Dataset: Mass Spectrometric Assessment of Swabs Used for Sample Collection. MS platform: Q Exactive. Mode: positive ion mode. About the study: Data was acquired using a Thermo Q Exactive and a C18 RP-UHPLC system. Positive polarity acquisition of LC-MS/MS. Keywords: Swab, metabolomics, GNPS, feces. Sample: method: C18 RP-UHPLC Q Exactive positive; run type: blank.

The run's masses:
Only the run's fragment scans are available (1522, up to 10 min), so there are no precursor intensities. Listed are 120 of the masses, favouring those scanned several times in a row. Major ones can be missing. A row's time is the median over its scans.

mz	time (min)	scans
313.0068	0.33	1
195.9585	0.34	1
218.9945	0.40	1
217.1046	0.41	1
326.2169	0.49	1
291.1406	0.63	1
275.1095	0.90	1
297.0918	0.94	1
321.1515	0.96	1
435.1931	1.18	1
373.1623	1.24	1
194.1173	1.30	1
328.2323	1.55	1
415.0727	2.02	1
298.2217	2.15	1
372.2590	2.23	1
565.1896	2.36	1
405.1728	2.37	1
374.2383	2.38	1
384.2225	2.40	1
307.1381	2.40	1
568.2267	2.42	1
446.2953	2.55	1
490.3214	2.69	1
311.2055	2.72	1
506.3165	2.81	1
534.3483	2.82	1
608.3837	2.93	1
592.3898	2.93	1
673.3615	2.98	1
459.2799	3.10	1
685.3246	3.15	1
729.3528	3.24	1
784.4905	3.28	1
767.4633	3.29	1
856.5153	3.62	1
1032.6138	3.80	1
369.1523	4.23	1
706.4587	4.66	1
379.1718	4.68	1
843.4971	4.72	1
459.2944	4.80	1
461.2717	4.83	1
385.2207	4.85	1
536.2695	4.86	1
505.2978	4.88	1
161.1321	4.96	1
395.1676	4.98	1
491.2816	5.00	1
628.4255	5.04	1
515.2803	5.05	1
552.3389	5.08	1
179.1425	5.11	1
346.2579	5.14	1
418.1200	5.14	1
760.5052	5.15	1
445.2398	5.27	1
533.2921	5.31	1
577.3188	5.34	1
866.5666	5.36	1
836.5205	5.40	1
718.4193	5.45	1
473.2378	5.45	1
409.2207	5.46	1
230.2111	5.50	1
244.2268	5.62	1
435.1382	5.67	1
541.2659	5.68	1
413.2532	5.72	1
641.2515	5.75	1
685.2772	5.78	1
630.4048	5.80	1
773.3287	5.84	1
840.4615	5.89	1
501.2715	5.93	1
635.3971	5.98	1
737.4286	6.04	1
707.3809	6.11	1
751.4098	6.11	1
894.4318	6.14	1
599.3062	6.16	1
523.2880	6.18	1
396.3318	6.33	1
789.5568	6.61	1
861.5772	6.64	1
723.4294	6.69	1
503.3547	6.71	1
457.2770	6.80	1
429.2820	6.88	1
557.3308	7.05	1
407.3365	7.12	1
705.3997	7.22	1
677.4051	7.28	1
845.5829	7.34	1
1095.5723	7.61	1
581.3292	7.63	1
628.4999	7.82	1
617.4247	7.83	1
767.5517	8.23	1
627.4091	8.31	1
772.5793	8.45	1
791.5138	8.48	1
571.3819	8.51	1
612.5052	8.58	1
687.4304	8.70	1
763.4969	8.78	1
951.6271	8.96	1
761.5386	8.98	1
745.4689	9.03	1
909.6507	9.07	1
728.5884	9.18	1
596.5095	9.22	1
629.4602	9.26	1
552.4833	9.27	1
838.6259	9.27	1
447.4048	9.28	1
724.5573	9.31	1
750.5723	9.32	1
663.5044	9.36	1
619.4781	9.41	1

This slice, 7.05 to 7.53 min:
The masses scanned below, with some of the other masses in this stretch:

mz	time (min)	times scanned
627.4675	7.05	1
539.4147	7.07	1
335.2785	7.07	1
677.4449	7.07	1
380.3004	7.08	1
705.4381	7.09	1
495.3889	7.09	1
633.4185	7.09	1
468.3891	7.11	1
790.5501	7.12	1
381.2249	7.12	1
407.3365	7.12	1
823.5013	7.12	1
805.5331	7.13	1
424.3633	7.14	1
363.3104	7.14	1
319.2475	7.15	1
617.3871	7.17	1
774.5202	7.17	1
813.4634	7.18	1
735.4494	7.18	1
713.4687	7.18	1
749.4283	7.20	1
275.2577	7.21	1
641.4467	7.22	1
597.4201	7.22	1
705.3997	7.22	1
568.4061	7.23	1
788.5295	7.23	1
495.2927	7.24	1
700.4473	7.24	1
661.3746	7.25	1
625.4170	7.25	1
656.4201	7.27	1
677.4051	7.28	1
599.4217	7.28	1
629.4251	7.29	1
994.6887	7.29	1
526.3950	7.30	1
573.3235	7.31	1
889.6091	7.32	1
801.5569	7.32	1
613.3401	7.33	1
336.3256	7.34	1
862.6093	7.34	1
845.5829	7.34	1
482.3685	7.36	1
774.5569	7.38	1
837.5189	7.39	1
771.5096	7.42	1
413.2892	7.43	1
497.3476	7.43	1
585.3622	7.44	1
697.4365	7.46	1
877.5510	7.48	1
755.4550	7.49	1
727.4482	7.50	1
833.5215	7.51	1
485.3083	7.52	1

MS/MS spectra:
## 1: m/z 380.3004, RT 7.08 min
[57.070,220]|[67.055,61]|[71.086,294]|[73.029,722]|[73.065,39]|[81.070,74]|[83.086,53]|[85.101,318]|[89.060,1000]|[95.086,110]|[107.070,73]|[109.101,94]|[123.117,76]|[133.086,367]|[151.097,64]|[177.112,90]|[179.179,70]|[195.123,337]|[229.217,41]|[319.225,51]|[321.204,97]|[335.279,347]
Fragment formulas: 335.279 C18H39O5+, 195.123 C8H19O5+, 89.060 C4H9O2+, 73.029 C3H5O2+. Likely formula C19H38O6 ([M+NH4]+, ion C19H42NO6+). Estimated probability 0.96. Class: Carboxylic acids and derivatives.
Possible structures for C19H38O6 [M+NH4]+ (probability):
- CCCCCCCCCCOCCOCCOCCOCCOC=O (in silico) 0.18
- not listed 0.82

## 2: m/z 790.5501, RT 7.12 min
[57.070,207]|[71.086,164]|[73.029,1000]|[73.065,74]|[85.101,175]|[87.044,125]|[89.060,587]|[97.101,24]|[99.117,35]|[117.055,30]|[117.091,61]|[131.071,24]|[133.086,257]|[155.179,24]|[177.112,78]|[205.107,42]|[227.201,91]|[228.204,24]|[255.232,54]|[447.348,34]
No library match. No confident formula. Small ions: 89.060 C4H9O2+, 85.101 C6H13+, 73.029 C3H5O2+, 71.086 C5H11+, 57.070 C4H9+. Often a marker: 89.060 (polyethylene glycol unit); isomers are possible.

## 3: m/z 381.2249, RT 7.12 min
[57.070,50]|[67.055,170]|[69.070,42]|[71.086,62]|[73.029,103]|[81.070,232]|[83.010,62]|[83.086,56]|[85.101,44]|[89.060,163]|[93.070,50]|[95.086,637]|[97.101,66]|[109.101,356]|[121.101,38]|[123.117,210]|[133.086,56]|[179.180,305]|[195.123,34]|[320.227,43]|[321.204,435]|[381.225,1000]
Assigned product ions: 321.204 C17H30NaO4+, 179.180 C13H23+, 109.101 C8H13+, 95.086 C7H11+. Likely formula C19H34O6 ([M+Na]+, ion C19H34NaO6+). Estimated probability 0.96.
Possible structures for C19H34O6 [M+Na]+ (probability):
- CCCCCCCCCCC(OC(C)=O)C(COC(C)=O)OC(C)=O (in silico) 0.10
- (8,10-diacetyloxy-5,7,9-trimethyldecyl) acetate, CC(=O)OCCCCC(C)CC(C)C(OC(C)=O)C(C)COC(C)=O 0.07
- 2,2-bis(acetyloxymethyl)undecyl acetate, CCCCCCCCCC(COC(C)=O)(COC(C)=O)COC(C)=O 0.03
- not listed 0.80

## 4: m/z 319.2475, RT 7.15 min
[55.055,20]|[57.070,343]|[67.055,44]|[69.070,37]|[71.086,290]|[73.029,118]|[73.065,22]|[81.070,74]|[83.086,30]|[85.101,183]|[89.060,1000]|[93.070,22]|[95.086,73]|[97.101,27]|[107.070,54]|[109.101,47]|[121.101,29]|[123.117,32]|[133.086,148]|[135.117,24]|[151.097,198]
Fragments: 71.086 C5H11+, 57.070 C4H9+. Ion formula probably C17H35O5+. Estimated probability 0.81.
Possible structures (probability):
- 2-[2-[2-[2-(2-heptoxyethoxy)ethoxy]ethoxy]ethoxy]ethanol, CCCCCCCOCCOCCOCCOCCOCCO as [M+H-H2O]+ 0.29
- 2-[2-(2-hydroxyethoxy)ethoxy]ethyl undecanoate, CCCCCCCCCCC(=O)OCCOCCOCCO as [M+H]+ 0.07
- not listed 0.64

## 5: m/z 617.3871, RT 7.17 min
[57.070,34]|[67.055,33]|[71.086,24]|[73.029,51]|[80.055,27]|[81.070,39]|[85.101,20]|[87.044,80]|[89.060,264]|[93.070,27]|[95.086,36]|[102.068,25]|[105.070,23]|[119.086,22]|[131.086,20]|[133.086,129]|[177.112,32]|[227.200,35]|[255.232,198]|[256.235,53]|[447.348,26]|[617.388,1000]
Likely formula C30H58O11 ([M+Na]+, ion C30H58NaO11+). Estimated probability 0.91. Class: Fatty Acyls. This ion alone may not settle the call.

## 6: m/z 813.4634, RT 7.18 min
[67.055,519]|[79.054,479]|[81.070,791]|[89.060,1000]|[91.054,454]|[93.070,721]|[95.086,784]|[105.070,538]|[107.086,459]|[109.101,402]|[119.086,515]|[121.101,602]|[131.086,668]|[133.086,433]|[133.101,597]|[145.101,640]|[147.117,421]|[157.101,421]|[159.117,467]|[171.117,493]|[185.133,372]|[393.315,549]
Assigned product ions: 145.101 C11H13+, 121.101 C9H13+, 105.070 C8H9+, 95.086 C7H11+, 93.070 C7H9+, 81.070 C6H9+. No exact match. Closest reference: 3-Ara-28-Glc-Bayogenin, CC1(C)CCC2(C(=O)OC3OC(CO)C(O)C(O)C3O)CCC3(C)C(=CCC4C5(C)CC(O)C(OC6OCC(O)C(O)C6O)C(C)(CO)C5CCC43C)C2C1 ([M+H]+ 783.4525), shifted by +30.0106 (+CH2O). Likely C42H68O15, observed as [M+H]+. The link is tentative.

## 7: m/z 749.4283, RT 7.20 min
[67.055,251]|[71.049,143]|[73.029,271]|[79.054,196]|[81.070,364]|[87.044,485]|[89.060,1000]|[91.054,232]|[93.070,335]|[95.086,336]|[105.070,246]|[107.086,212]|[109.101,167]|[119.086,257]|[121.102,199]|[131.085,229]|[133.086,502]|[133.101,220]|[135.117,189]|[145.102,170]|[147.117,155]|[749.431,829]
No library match. Tentative formulas, best first: C37H65O15+, score 0.17. Small ions: 95.086 C7H11+, 93.070 C7H9+, 89.060 C4H9O2+, 87.044 C4H7O2+, 81.070 C6H9+. Often a marker: 89.060 (polyethylene glycol unit); isomers are possible.

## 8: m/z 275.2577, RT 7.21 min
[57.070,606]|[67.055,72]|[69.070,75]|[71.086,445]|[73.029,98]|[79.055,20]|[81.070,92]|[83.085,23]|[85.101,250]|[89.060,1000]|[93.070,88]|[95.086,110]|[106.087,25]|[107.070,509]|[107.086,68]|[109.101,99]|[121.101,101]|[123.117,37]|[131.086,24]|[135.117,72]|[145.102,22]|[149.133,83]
Fragment formulas: 107.070 C4H11O3+, 85.101 C6H13+, 71.086 C5H11+, 57.070 C4H9+. Likely 2-(2-dodecoxyethoxy)ethanol, CCCCCCCCCCCCOCCOCCO or a close isomer (C16H34O3, [M+H]+). Estimated probability 0.75. Class: Organooxygen compounds.

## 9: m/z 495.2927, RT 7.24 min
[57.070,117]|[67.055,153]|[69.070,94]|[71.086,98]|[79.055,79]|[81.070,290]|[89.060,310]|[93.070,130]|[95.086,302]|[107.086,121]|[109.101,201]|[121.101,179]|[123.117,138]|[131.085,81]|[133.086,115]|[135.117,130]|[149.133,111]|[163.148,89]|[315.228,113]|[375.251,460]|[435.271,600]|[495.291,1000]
Peaks explained: 435.271 C23H40NaO6+, 375.251 C21H36NaO4+, 89.060 C4H9O2+. Likely formula C25H44O8 ([M+Na]+, ion C25H44NaO8+). Estimated probability 0.93.

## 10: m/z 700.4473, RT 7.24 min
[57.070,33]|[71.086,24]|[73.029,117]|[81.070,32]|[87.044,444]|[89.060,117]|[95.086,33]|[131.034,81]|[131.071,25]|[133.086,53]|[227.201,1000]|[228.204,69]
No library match. Tentative formulas, best first: C33H66NO14+, score 0.61. If right, neutral C33H62O14, [M+NH4]+. Assuming C33H66NO14+: assigned product ions: 227.201 C14H27O2+, 89.060 C4H9O2+, 87.044 C4H7O2+.

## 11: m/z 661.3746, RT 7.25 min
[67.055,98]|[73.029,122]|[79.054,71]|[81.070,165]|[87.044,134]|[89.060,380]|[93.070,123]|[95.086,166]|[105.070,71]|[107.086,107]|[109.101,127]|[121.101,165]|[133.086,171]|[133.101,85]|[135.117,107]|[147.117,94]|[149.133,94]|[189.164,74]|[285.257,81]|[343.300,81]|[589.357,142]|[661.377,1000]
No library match. Tentative formulas, best first: C28H57N2O15+, score 0.11. Small ions: 121.101 C9H13+, 95.086 C7H11+, 89.060 C4H9O2+, 87.044 C4H7O2+, 81.070 C6H9+. Often a marker: 89.060 (polyethylene glycol unit); isomers are possible.

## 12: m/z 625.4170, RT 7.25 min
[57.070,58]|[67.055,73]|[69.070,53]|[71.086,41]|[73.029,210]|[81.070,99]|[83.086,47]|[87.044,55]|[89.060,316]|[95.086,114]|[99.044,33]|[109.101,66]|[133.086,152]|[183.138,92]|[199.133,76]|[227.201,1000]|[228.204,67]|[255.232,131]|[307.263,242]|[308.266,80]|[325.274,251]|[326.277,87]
Assigned ions: 325.274 C20H37O3+, 307.263 C20H35O2+, 255.232 C16H31O2+, 227.201 C14H27O2+, 89.060 C4H9O2+, 73.029 C3H5O2+. Ion formula probably C31H61O12+. Estimated probability 0.51.
Possible structures for C31H60O12 [M+H]+ (probability):
- CCCCCCCCCCCC(=O)OCCOCCOCCOCCOCCOCCOCCOCCOCCC(=O)O 0.32
- CCCCCCCCCCCC(=O)OCCOCCOCCOCCOCCOCCOCCOCCOCC(=O)OC 0.14
- not listed 0.54

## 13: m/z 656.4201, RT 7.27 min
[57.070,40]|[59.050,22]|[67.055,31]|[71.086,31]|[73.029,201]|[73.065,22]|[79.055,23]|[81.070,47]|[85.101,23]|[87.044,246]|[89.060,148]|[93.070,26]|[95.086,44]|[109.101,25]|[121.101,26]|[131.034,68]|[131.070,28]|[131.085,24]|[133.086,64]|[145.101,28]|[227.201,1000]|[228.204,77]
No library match. Tentative formulas, best first: C31H62NO13+, score 0.63. If right, neutral C31H58O13, [M+NH4]+. Assuming C31H62NO13+: assigned product ions: 227.201 C14H27O2+, 131.034 C5H7O4+, 89.060 C4H9O2+, 87.044 C4H7O2+, 81.070 C6H9+, 73.029 C3H5O2+.

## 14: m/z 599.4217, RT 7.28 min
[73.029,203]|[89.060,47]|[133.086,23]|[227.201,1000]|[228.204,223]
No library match. Tentative formulas, best first: C37H60O4P+, score 0.22. Small ions: 73.029 C3H5O2+.

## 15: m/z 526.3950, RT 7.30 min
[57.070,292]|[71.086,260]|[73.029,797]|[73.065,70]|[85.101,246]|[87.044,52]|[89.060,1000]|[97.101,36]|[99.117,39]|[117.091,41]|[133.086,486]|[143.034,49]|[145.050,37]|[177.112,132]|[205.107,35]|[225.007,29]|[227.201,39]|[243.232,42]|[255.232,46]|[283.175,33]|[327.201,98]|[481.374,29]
Fragment formulas: 89.060 C4H9O2+, 73.029 C3H5O2+, 57.070 C4H9+. Likely formula C26H52O9 ([M+NH4]+, ion C26H56NO9+). Estimated probability 0.94.
Possible structures for C26H52O9 [M+NH4]+ (probability):
- CCCCCCCCCCCOCCOCCOCCOCCOCCOCCOCCOC=O (in silico) 0.09
- CCCCCCCCCCCC(=O)OCCOCCOCCOCCOCCOCCOCCO 0.06
- not listed 0.85

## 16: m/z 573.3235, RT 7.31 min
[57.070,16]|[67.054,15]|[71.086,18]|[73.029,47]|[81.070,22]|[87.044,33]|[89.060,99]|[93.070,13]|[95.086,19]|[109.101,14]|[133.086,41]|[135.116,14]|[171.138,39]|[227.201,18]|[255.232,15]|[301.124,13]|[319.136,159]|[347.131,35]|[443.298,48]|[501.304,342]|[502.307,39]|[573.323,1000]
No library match. Tentative formulas, best first: C24H49N2O13+, score 0.21. Small ions: 95.086 C7H11+, 89.060 C4H9O2+, 87.044 C4H7O2+, 81.070 C6H9+, 73.029 C3H5O2+. Often a marker: 89.060 (polyethylene glycol unit); isomers are possible.

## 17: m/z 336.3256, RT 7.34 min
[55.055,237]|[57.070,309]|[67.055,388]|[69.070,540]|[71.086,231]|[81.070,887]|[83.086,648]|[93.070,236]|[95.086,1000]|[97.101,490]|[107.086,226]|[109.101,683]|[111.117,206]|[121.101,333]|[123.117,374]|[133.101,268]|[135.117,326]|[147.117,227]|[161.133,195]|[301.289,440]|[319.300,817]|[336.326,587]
Fragment formulas: 319.300 C22H39O+, 109.101 C8H13+, 95.086 C7H11+, 81.070 C6H9+. Likely formula C22H41NO ([M+H]+, ion C22H42NO+). Estimated probability 0.94.

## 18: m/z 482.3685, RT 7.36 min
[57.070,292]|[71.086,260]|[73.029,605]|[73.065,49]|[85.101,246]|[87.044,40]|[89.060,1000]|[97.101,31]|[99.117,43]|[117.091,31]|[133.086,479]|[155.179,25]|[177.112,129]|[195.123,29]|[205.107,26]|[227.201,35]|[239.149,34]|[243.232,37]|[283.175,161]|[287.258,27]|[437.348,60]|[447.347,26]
Assigned ions: 283.175 C12H27O7+, 89.060 C4H9O2+, 85.101 C6H13+, 73.029 C3H5O2+, 71.086 C5H11+, 57.070 C4H9+. Likely formula C24H48O8 ([M+NH4]+, ion C24H52NO8+). Estimated probability 0.94. Class: Carboxylic acids and derivatives.
Possible structures for C24H48O8 [M+NH4]+ (probability):
- CCCCCCCCCCCOCCOCCOCCOCCOCCOCCOC=O (in silico) 0.06
- CCCCCCCCCCCC(=O)OCCOCCOCCOCCOCCOCCO 0.04
- not listed 0.90

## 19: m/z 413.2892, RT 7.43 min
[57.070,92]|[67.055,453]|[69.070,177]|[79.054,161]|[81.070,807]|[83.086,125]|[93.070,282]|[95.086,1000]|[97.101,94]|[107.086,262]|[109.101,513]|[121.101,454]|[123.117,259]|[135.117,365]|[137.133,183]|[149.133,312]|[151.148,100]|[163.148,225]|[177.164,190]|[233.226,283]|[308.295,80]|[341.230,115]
Ion formula probably C23H41O6+. Estimated probability 0.64.
Possible structures for C23H40O6 [M+H]+ (probability):
- 2,4-diacetyloxyheptadec-16-enyl acetate, C=CCCCCCCCCCCCC(CC(COC(C)=O)OC(C)=O)OC(C)=O 0.22
- not listed 0.78

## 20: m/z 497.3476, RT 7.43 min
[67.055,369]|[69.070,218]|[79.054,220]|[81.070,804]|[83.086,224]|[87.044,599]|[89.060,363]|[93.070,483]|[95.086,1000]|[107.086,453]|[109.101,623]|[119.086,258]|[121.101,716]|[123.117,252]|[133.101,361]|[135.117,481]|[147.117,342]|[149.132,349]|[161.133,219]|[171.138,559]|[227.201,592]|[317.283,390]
Ion formula probably C28H49O7+. This ion alone may not settle the call. Estimated probability 0.57.

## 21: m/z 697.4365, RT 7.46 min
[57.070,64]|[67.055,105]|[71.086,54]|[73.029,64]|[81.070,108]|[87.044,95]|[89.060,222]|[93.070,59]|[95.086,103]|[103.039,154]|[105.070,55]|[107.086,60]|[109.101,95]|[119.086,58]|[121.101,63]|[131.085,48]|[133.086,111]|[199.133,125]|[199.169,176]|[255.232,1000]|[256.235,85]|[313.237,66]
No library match. Tentative formulas, best first: C34H65O14+, score 0.51. If right, neutral C34H64O14, [M+H]+. Assuming C34H65O14+: fragment formulas: 255.232 C16H31O2+, 199.169 C12H23O2+, 199.133 C11H19O3+, 103.039 C4H7O3+, 89.060 C4H9O2+, 81.070 C6H9+.

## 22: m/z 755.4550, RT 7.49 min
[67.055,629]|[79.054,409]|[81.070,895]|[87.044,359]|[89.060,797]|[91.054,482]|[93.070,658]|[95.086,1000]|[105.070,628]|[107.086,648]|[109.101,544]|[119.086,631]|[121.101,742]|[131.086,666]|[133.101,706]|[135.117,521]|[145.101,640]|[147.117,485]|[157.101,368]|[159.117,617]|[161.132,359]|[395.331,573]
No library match. Tentative formulas, best first: C40H67O13+, score 0.29. Small ions: 121.101 C9H13+, 95.086 C7H11+, 93.070 C7H9+, 89.060 C4H9O2+, 81.070 C6H9+. Often a marker: 89.060 (polyethylene glycol unit); isomers are possible.

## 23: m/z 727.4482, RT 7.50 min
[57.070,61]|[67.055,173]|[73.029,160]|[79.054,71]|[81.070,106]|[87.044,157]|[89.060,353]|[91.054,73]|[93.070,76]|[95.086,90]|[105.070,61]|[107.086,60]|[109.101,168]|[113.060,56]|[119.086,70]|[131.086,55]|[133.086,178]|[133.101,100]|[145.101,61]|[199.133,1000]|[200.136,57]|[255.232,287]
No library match. Tentative formulas, best first: C35H67O15+, score 0.47. Small ions: 109.101 C8H13+, 89.060 C4H9O2+, 87.044 C4H7O2+, 73.029 C3H5O2+, 67.055 C5H7+. Often a marker: 89.060 (polyethylene glycol unit); isomers are possible.

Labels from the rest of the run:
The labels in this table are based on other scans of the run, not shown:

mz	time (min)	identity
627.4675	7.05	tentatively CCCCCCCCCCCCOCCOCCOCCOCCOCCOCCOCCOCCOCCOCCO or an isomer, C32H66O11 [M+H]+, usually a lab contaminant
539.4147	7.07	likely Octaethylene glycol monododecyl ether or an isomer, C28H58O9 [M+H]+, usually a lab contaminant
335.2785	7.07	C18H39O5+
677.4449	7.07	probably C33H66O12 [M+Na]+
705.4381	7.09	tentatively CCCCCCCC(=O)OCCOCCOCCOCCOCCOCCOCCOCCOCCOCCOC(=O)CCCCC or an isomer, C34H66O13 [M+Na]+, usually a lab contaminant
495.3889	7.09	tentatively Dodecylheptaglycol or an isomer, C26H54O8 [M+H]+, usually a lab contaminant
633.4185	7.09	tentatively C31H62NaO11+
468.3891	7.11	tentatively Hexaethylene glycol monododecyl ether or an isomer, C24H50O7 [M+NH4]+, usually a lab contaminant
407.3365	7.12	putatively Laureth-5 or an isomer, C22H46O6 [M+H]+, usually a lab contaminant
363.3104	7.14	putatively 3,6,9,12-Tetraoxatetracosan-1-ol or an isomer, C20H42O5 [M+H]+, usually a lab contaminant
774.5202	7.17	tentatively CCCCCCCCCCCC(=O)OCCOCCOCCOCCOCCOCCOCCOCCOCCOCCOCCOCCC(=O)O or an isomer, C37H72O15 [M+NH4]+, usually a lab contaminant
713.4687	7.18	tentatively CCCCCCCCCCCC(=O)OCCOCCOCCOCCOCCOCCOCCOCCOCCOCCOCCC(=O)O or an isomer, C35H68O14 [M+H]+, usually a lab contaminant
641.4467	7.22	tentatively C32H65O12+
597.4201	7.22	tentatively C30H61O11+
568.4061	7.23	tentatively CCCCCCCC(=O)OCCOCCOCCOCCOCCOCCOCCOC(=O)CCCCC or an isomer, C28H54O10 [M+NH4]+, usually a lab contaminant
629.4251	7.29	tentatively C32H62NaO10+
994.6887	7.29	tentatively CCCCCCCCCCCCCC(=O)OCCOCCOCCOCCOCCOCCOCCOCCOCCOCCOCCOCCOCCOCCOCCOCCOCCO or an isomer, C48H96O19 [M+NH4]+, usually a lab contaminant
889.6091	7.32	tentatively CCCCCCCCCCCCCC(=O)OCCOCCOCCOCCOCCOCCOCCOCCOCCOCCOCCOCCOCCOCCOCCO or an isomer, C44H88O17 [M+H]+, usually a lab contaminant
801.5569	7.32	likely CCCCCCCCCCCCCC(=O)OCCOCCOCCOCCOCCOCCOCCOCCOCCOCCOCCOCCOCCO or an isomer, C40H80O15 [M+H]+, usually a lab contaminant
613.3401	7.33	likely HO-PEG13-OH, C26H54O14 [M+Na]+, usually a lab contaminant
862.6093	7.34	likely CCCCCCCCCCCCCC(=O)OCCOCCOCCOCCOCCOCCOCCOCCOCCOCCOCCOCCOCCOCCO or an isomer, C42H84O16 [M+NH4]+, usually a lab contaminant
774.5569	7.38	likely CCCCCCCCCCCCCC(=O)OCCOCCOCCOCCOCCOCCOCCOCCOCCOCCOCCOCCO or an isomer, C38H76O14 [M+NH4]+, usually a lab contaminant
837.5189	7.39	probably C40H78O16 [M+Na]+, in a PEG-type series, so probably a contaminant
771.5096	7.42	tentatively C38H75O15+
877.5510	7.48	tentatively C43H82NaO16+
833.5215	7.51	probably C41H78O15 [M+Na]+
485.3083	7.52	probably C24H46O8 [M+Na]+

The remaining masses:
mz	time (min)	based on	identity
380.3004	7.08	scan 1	probably C19H38O6 [M+NH4]+
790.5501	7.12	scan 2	unassigned
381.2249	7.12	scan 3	probably C19H34O6 [M+Na]+
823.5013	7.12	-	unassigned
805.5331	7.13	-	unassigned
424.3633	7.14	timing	probably [M+NH4]+ of the molecule that gives 407.3365 (putatively Laureth-5 or an isomer), usually a lab contaminant
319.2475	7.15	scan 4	tentatively C17H35O5+
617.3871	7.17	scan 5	probably C30H58O11 [M+Na]+, in a PEG-type series, so probably a contaminant
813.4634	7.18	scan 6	probably C42H68O15 [M+H]+
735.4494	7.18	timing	probably [M+Na]+ of the molecule that gives 713.4687 (C35H68O14), usually a lab contaminant
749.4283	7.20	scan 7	unassigned
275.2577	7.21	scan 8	likely 2-(2-dodecoxyethoxy)ethanol or an isomer, C16H34O3 [M+H]+, usually a lab contaminant
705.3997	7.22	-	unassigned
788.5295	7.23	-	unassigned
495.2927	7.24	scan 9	probably C25H44O8 [M+Na]+
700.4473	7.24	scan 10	unassigned
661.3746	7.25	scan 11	unassigned
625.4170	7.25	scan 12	tentatively C31H61O12+
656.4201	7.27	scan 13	unassigned
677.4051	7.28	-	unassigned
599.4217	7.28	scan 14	unassigned
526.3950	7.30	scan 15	probably C26H52O9 [M+NH4]+
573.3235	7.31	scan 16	unassigned
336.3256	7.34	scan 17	probably C22H41NO [M+H]+
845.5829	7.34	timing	probably [M+H]+ of the molecule that gives 862.6093 (C42H84O16), usually a lab contaminant
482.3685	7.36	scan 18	probably C24H48O8 [M+NH4]+
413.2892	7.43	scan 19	tentatively C23H41O6+
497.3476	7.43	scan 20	tentatively C28H49O7+
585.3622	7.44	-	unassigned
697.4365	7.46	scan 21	unassigned
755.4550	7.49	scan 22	unassigned
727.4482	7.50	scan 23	unassigned

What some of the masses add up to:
- At 7.12 min, 2 masses probably come from one molecule, putatively Laureth-5 or an isomer (C22H46O6), usually a lab contaminant: 407.3365 [M+H]+ and 424.3633 [M+NH4]+.
- At 7.18 min, 2 masses probably come from one molecule, tentatively CCCCCCCCCCCC(=O)OCCOCCOCCOCCOCCOCCOCCOCCOCCOCCOCCC(=O)O or an isomer (C35H68O14), usually a lab contaminant: 713.4687 [M+H]+ and 735.4494 [M+Na]+.
- At 7.34 min, 2 masses probably come from one molecule, likely CCCCCCCCCCCCCC(=O)OCCOCCOCCOCCOCCOCCOCCOCCOCCOCCOCCOCCOCCOCCO or an isomer (C42H84O16), usually a lab contaminant: 862.6093 [M+NH4]+ and 845.5829 [M+H]+.